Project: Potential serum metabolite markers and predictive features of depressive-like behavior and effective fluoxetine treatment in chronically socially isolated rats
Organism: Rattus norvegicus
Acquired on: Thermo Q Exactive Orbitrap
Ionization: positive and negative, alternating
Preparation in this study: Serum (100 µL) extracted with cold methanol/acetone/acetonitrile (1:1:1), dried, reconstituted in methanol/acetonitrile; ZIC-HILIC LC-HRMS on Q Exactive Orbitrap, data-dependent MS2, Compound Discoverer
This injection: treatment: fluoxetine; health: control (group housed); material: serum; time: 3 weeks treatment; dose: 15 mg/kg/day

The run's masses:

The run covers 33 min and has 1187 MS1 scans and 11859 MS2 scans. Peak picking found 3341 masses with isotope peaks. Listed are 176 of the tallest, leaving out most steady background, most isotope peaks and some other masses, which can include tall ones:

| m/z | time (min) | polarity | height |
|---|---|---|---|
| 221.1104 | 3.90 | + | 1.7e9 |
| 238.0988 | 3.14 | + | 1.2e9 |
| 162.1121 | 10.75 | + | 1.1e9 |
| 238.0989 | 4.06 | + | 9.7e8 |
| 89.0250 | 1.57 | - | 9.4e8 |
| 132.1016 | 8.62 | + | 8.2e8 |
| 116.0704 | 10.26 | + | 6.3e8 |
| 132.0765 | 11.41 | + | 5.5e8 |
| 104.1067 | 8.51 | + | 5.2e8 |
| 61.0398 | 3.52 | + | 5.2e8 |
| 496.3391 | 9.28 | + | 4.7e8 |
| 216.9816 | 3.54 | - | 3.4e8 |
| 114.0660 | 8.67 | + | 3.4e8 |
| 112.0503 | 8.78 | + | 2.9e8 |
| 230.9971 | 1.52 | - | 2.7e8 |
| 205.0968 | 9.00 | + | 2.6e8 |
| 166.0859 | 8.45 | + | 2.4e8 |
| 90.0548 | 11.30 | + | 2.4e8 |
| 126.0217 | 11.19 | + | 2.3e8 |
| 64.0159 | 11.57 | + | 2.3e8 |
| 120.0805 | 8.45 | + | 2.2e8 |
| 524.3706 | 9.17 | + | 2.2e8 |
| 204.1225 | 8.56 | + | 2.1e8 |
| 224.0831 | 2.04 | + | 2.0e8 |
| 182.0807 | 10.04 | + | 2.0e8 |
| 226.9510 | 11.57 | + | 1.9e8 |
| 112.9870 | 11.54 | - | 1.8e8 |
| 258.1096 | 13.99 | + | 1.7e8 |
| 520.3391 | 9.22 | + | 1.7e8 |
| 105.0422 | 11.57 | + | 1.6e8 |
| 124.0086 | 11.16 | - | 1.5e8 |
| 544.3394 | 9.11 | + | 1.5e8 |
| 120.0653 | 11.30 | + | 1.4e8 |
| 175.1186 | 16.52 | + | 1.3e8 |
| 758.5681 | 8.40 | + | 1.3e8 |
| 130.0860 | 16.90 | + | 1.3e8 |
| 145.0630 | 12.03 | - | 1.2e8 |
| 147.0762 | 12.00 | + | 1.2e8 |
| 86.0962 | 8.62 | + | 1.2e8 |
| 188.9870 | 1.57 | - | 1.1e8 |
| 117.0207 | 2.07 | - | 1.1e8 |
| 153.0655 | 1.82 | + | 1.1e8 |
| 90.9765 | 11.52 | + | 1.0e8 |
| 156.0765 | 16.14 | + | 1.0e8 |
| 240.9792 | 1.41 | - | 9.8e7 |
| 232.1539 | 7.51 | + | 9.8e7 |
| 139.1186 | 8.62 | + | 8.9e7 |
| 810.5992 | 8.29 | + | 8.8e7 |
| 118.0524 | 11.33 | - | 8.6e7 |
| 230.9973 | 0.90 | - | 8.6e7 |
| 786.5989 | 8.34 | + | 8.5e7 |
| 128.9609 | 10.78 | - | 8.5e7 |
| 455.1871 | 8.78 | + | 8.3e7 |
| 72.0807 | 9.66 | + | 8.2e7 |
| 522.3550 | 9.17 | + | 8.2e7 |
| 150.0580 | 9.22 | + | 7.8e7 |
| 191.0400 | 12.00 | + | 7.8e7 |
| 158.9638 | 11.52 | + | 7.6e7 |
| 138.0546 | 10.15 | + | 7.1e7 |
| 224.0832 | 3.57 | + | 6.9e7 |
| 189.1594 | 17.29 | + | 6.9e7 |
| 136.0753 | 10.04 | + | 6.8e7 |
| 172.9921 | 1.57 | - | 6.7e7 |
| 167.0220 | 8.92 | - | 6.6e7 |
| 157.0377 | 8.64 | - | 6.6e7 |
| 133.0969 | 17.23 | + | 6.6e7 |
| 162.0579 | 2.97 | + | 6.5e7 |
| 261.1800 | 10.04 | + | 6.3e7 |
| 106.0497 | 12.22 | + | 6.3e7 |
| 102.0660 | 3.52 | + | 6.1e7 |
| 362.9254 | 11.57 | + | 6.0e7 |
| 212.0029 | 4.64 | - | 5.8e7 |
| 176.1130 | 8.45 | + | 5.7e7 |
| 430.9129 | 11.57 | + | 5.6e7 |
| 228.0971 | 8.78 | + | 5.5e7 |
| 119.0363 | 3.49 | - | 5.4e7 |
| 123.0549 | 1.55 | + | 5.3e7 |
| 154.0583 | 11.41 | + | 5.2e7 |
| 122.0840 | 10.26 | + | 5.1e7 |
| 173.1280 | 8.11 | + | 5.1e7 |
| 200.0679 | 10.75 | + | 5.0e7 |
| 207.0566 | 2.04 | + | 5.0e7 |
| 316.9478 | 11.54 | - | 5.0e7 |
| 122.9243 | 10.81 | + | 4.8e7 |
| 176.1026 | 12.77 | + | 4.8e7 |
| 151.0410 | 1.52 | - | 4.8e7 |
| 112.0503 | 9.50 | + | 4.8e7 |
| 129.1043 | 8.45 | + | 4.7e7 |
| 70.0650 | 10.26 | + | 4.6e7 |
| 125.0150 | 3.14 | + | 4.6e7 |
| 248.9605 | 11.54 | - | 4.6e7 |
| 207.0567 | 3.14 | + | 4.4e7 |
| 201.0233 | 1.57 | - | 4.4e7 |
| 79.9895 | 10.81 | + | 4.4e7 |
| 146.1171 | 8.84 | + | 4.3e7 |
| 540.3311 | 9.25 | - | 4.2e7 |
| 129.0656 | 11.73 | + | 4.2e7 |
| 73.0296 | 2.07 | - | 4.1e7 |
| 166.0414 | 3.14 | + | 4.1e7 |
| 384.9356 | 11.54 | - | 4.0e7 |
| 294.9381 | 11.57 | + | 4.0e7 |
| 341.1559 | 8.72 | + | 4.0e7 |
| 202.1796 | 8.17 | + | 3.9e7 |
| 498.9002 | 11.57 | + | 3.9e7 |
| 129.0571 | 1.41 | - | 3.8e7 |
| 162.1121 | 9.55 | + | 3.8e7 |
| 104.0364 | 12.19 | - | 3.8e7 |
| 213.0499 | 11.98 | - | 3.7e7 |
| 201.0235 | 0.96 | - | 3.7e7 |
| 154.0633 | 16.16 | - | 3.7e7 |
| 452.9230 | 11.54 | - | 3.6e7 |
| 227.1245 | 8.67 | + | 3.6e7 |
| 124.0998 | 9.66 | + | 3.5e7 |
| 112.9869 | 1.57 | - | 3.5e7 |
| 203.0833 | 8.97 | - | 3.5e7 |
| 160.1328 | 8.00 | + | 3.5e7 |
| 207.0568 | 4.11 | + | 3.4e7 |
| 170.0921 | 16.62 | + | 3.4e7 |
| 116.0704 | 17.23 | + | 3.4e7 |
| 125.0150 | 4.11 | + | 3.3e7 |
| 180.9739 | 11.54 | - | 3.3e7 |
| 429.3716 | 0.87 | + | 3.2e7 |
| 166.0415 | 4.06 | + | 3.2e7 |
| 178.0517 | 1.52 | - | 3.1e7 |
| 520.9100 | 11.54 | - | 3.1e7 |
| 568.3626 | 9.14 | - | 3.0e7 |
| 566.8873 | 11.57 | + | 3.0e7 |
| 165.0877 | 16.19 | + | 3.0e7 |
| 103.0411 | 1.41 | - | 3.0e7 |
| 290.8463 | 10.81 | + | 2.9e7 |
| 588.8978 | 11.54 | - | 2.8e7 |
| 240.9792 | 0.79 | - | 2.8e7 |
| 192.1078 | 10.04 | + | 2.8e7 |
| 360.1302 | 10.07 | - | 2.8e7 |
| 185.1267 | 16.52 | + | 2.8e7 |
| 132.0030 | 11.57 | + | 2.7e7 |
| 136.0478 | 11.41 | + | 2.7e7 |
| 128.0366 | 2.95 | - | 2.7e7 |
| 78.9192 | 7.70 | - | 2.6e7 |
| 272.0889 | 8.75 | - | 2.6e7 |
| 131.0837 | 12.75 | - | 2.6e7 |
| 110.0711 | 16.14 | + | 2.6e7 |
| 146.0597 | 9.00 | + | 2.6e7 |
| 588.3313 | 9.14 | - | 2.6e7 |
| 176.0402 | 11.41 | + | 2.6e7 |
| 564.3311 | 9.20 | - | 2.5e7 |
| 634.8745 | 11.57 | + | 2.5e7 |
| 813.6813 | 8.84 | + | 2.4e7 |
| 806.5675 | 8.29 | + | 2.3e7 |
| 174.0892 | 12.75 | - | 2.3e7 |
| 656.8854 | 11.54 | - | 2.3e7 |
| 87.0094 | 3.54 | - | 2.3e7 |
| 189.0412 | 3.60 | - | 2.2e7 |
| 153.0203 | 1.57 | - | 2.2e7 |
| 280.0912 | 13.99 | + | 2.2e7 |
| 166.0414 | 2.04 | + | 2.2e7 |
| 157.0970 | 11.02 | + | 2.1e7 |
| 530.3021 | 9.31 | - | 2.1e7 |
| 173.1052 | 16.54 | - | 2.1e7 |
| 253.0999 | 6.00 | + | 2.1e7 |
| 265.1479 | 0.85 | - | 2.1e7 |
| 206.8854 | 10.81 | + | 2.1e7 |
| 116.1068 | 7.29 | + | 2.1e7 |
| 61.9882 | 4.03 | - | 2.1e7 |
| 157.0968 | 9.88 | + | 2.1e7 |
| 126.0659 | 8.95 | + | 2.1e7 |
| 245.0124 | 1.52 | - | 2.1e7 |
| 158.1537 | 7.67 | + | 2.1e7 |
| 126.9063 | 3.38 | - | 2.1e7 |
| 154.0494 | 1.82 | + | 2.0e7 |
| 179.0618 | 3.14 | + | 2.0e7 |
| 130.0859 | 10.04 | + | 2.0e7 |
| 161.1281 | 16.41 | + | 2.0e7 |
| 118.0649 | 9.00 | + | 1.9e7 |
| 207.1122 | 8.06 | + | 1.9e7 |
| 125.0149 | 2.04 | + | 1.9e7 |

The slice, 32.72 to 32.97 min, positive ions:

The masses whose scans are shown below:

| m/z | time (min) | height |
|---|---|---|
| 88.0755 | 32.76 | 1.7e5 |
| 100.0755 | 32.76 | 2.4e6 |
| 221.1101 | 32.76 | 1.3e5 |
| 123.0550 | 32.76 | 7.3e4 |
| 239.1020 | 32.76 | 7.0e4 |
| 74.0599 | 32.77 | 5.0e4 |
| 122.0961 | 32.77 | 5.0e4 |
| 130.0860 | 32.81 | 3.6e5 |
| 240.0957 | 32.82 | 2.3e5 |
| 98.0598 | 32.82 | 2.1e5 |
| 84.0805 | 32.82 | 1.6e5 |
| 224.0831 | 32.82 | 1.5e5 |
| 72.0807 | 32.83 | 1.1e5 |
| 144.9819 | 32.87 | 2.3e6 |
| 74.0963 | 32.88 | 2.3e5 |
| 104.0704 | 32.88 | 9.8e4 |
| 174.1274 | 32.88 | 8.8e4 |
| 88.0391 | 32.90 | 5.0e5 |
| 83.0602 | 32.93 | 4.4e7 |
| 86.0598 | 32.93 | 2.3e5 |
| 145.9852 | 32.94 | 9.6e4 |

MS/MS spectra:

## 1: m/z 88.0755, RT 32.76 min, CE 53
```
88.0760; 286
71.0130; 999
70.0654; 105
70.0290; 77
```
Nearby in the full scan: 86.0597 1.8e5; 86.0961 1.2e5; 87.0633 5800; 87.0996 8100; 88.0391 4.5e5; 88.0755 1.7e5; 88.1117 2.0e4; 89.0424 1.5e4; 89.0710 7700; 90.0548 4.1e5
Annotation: Composition C4H10NO+; not identified further. A better scan would help confirm this. Much of the strong signal is not assigned to this ion. The spectrum may be mixed.

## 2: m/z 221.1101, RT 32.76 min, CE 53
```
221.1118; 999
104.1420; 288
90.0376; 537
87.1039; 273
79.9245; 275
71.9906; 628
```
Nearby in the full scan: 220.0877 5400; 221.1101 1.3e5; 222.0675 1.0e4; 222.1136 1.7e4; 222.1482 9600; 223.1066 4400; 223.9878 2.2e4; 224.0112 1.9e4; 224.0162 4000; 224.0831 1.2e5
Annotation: [M+H]+ of C12H16N2S, probably Xylazine, Cc1cccc(C)c1NC1=NCCCS1. Estimated probability 0.71. Likely class: Benzene and substituted derivatives.
Candidates for C12H16N2S [M+H]+, with the chance of each: Xylazine, Cc1cccc(C)c1NC1=NCCCS1: 71%; N-(3,5-dimethylphenyl)-5,6-dihydro-4H-1,3-thiazin-2-amine, Cc1cc(C)cc(NC2=NCCCS2)c1: 3%; N-(2,5-dimethylphenyl)-5,6-dihydro-4H-1,3-thiazin-2-amine, Cc1ccc(C)c(NC2=NCCCS2)c1: 3%; something else: 23%
Peak formulas, by exact mass: m/z 71.9906 C2H2NS+; m/z 90.0376 C3H8NS+; m/z 221.1118 C12H17N2S+ precursor

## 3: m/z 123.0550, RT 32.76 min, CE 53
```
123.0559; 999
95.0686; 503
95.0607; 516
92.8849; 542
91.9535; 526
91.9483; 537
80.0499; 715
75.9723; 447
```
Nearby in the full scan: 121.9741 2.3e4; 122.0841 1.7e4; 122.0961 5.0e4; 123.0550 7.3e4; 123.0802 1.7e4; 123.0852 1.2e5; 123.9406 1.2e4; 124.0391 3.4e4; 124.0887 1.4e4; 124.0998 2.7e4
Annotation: Ion formula probably C6H7N2O+. The spectrum may be mixed.

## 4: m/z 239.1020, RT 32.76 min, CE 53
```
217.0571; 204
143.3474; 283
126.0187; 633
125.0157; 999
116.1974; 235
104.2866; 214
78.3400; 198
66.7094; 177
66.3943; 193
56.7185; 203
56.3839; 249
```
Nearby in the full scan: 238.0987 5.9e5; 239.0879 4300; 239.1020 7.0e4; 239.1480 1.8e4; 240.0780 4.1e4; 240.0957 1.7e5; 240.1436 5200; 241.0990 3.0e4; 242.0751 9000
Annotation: Composition C13H17ClNO+; not identified further. The selected precursor is its M+1 isotope peak.

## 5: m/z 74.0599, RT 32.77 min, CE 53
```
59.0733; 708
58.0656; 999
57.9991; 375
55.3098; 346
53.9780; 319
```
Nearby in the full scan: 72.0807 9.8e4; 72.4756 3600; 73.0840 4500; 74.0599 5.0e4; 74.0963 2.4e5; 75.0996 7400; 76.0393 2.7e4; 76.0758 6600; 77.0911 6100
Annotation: Composition C3H8NO+; not identified further. The spectrum may be mixed.

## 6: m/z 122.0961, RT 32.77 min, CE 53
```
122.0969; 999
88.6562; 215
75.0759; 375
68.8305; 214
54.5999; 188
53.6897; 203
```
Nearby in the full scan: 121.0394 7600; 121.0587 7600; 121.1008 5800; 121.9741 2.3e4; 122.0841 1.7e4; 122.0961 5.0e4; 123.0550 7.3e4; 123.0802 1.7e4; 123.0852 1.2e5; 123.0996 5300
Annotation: Ion formula probably C8H12N+. A better scan would help confirm this. Much of the strong signal is not assigned to this ion.

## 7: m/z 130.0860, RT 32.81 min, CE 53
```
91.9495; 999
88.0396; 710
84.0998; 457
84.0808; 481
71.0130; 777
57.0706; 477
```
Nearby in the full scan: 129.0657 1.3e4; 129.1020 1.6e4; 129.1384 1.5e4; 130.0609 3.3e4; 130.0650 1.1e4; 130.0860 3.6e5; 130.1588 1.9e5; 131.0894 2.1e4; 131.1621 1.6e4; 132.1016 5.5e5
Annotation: Composition C6H12NO2+; not identified further. A better scan would help confirm this. Estimated probability 0.97.
Peak formulas, by exact mass: m/z 57.0706 C4H9+; m/z 71.0130 C3H3O2+; m/z 84.0808 C5H10N+; m/z 88.0396 C3H6NO2+

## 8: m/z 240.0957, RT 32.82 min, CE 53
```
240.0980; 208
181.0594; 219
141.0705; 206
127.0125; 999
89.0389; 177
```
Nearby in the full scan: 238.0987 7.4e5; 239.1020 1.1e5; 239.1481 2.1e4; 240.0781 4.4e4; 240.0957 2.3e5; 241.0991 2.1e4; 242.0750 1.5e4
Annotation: Composition C13H17ClNO+; not identified further. The selected precursor is its M+2 isotope peak.

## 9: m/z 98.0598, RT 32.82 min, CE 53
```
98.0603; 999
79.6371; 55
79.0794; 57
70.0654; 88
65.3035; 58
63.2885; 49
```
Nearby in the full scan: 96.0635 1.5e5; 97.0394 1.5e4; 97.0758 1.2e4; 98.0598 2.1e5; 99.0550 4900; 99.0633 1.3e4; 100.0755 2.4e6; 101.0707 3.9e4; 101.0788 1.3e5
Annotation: Composition C5H8NO+; not identified further. A better scan would help confirm this.

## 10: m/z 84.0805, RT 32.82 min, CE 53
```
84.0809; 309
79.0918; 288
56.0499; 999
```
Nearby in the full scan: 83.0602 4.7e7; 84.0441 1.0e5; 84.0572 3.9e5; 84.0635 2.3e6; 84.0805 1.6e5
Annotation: Composition C5H10N+; not identified further. A better scan would help confirm this. Estimated probability 0.97. The spectrum may be mixed.
Peak formulas, by exact mass: m/z 56.0499 C3H6N+; m/z 84.0809 C5H10N+ precursor

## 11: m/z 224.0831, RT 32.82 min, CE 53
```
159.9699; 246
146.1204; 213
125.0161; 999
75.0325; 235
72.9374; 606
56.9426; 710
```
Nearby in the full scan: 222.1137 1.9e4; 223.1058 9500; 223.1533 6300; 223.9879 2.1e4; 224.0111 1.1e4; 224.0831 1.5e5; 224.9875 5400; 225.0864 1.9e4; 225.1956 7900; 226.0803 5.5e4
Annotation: Ion formula probably C12H15ClNO+. Much of the strong signal is not assigned to this ion.

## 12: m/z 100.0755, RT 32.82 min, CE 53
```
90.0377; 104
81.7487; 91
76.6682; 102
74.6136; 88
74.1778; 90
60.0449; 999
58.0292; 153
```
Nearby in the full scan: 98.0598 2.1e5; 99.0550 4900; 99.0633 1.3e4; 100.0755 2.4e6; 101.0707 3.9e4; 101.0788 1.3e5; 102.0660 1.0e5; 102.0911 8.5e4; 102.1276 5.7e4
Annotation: Composition C5H10NO+; not identified further. Estimated probability 0.99.
Peak formulas, by exact mass: m/z 58.0292 C2H4NO+; m/z 60.0449 C2H6NO+

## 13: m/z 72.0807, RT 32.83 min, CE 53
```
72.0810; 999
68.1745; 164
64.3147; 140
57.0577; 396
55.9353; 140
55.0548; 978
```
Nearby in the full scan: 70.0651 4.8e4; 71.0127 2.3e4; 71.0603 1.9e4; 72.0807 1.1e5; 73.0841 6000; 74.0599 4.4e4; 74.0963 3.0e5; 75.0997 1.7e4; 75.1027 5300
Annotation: Ion C4H10N+, likely [M+H]+ of C4H9N; structure open. Estimated probability 0.80.
Candidates for C4H9N [M+H]+, with the chance of each: Pyrrolidine, C1CCNC1: 26%; N-methylprop-1-en-2-amine, C=C(C)NC: 4%; something else: 70%
Peak formulas, by exact mass: m/z 55.0548 C4H7+; m/z 72.0810 C4H10N+ precursor

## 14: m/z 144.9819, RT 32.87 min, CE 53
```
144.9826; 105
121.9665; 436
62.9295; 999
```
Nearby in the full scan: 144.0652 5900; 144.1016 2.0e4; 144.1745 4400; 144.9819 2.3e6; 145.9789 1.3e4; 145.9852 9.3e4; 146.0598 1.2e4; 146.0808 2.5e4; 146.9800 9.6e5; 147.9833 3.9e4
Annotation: Reads as inorganic or metal-containing ion. Estimated probability 0.80.

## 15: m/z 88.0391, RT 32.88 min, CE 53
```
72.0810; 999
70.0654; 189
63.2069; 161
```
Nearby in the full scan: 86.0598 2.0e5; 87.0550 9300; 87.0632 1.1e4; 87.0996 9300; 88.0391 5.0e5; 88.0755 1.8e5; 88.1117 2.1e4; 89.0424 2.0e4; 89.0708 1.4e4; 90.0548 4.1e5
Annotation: Ion formula probably C3H6NO2+. Much of the strong signal is not assigned to this ion.

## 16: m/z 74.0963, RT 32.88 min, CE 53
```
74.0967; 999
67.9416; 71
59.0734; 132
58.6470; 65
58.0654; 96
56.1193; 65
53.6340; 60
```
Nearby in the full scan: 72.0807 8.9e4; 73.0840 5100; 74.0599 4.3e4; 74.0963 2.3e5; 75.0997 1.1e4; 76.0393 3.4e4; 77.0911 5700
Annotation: Ion C4H12N+, likely [M+H]+ of C4H11N; structure open.

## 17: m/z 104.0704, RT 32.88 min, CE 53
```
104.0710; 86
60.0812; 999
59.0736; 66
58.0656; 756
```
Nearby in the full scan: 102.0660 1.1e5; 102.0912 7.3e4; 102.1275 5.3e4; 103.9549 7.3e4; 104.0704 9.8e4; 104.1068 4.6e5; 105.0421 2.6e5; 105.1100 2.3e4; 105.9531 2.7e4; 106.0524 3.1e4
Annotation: Ion C4H10NO2+, likely [M+H]+ of C4H9NO2; structure open. Estimated probability 0.74. The spectrum may be mixed.
Peak formulas, by exact mass: m/z 58.0656 C3H8N+; m/z 60.0812 C3H10N+; m/z 104.0710 C4H10NO2+ precursor

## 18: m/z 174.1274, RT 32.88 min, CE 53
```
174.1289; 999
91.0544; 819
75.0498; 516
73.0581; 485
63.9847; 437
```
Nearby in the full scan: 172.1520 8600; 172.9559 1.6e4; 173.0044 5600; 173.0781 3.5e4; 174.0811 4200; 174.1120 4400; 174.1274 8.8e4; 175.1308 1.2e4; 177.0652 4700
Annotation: Composition C12H16N+; not identified further.

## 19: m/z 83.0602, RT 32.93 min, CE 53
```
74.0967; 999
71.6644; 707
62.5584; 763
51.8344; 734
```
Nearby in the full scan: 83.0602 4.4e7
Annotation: Composition C4H7N2+; not identified further. A better scan would help confirm this. Much of the strong signal is not assigned to this ion.

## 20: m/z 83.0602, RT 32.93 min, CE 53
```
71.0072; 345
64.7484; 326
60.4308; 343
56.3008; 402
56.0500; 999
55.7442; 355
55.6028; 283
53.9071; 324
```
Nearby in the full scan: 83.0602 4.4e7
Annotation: Ion C4H7N2+, likely [M+H]+ of C4H6N2; structure open. Much of the strong signal is not assigned to this ion.

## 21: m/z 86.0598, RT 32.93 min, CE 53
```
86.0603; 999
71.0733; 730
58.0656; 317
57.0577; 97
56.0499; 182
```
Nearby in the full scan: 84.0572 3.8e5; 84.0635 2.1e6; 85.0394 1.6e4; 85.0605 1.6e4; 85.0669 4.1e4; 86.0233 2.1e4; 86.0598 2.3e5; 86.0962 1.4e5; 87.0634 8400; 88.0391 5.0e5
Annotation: Ion C4H8NO+, likely [M+H]+ of C4H7NO; structure open.

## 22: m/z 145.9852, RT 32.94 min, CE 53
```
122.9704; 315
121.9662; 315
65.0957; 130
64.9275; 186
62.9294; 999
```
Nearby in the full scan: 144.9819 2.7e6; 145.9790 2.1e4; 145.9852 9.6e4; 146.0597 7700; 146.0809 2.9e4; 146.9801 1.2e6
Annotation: Reads as inorganic or metal-containing ion. Estimated probability 0.80.

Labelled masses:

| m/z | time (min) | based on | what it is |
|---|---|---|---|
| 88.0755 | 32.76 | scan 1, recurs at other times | probably C4H10NO+ (the spectrum may be mixed) (perhaps background, or a peak's tail) |
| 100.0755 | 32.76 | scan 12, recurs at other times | C5H10NO+ (perhaps background, or a peak's tail) |
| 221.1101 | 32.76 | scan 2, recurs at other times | likely Xylazine, C12H16N2S [M+H]+ (perhaps background, or a peak's tail) |
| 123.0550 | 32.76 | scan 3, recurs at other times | tentatively C6H7N2O+ (the spectrum may be mixed) (perhaps background, or a peak's tail) |
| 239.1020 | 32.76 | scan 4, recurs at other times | perhaps an isotope peak of C13H17ClNO+ (perhaps background, or a peak's tail) |
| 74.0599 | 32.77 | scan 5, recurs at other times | probably C3H8NO+ (the spectrum may be mixed) (perhaps background, or a peak's tail) |
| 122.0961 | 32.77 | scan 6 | tentatively C8H12N+ (the spectrum may be mixed) |
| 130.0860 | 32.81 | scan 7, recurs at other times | probably C6H12NO2+ (perhaps background, or a peak's tail) |
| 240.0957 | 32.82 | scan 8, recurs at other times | perhaps an isotope peak of C13H17ClNO+ (perhaps background, or a peak's tail) |
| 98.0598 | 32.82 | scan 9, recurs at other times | probably C5H8NO+ (perhaps background, or a peak's tail) |
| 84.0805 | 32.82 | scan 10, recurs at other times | probably C5H10N+ (the spectrum may be mixed) (perhaps background, or a peak's tail) |
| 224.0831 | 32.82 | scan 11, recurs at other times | tentatively C12H15ClNO+ (the spectrum may be mixed) (perhaps background, or a peak's tail) |
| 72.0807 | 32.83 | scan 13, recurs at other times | probably C4H9N [M+H]+ (perhaps background, or a peak's tail) |
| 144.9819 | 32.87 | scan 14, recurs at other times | probably an inorganic or metal-containing ion (perhaps background, or a peak's tail) |
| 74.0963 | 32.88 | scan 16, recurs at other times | probably C4H11N [M+H]+ (perhaps background, or a peak's tail) |
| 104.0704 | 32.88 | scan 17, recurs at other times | probably C4H9NO2 [M+H]+ (the spectrum may be mixed) (perhaps background, or a peak's tail) |
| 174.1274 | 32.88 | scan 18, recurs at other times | probably C12H16N+ (perhaps background, or a peak's tail) |
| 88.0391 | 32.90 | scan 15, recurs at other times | tentatively C3H6NO2+ (the spectrum may be mixed) (perhaps background, or a peak's tail) |
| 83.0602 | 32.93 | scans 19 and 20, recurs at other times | probably C4H6N2 [M+H]+ (the spectrum may be mixed) (perhaps background, or a peak's tail) |
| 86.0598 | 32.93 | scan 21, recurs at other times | probably C4H7NO [M+H]+ (perhaps background, or a peak's tail) |
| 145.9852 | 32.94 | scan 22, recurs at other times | probably an inorganic or metal-containing ion (perhaps background, or a peak's tail) |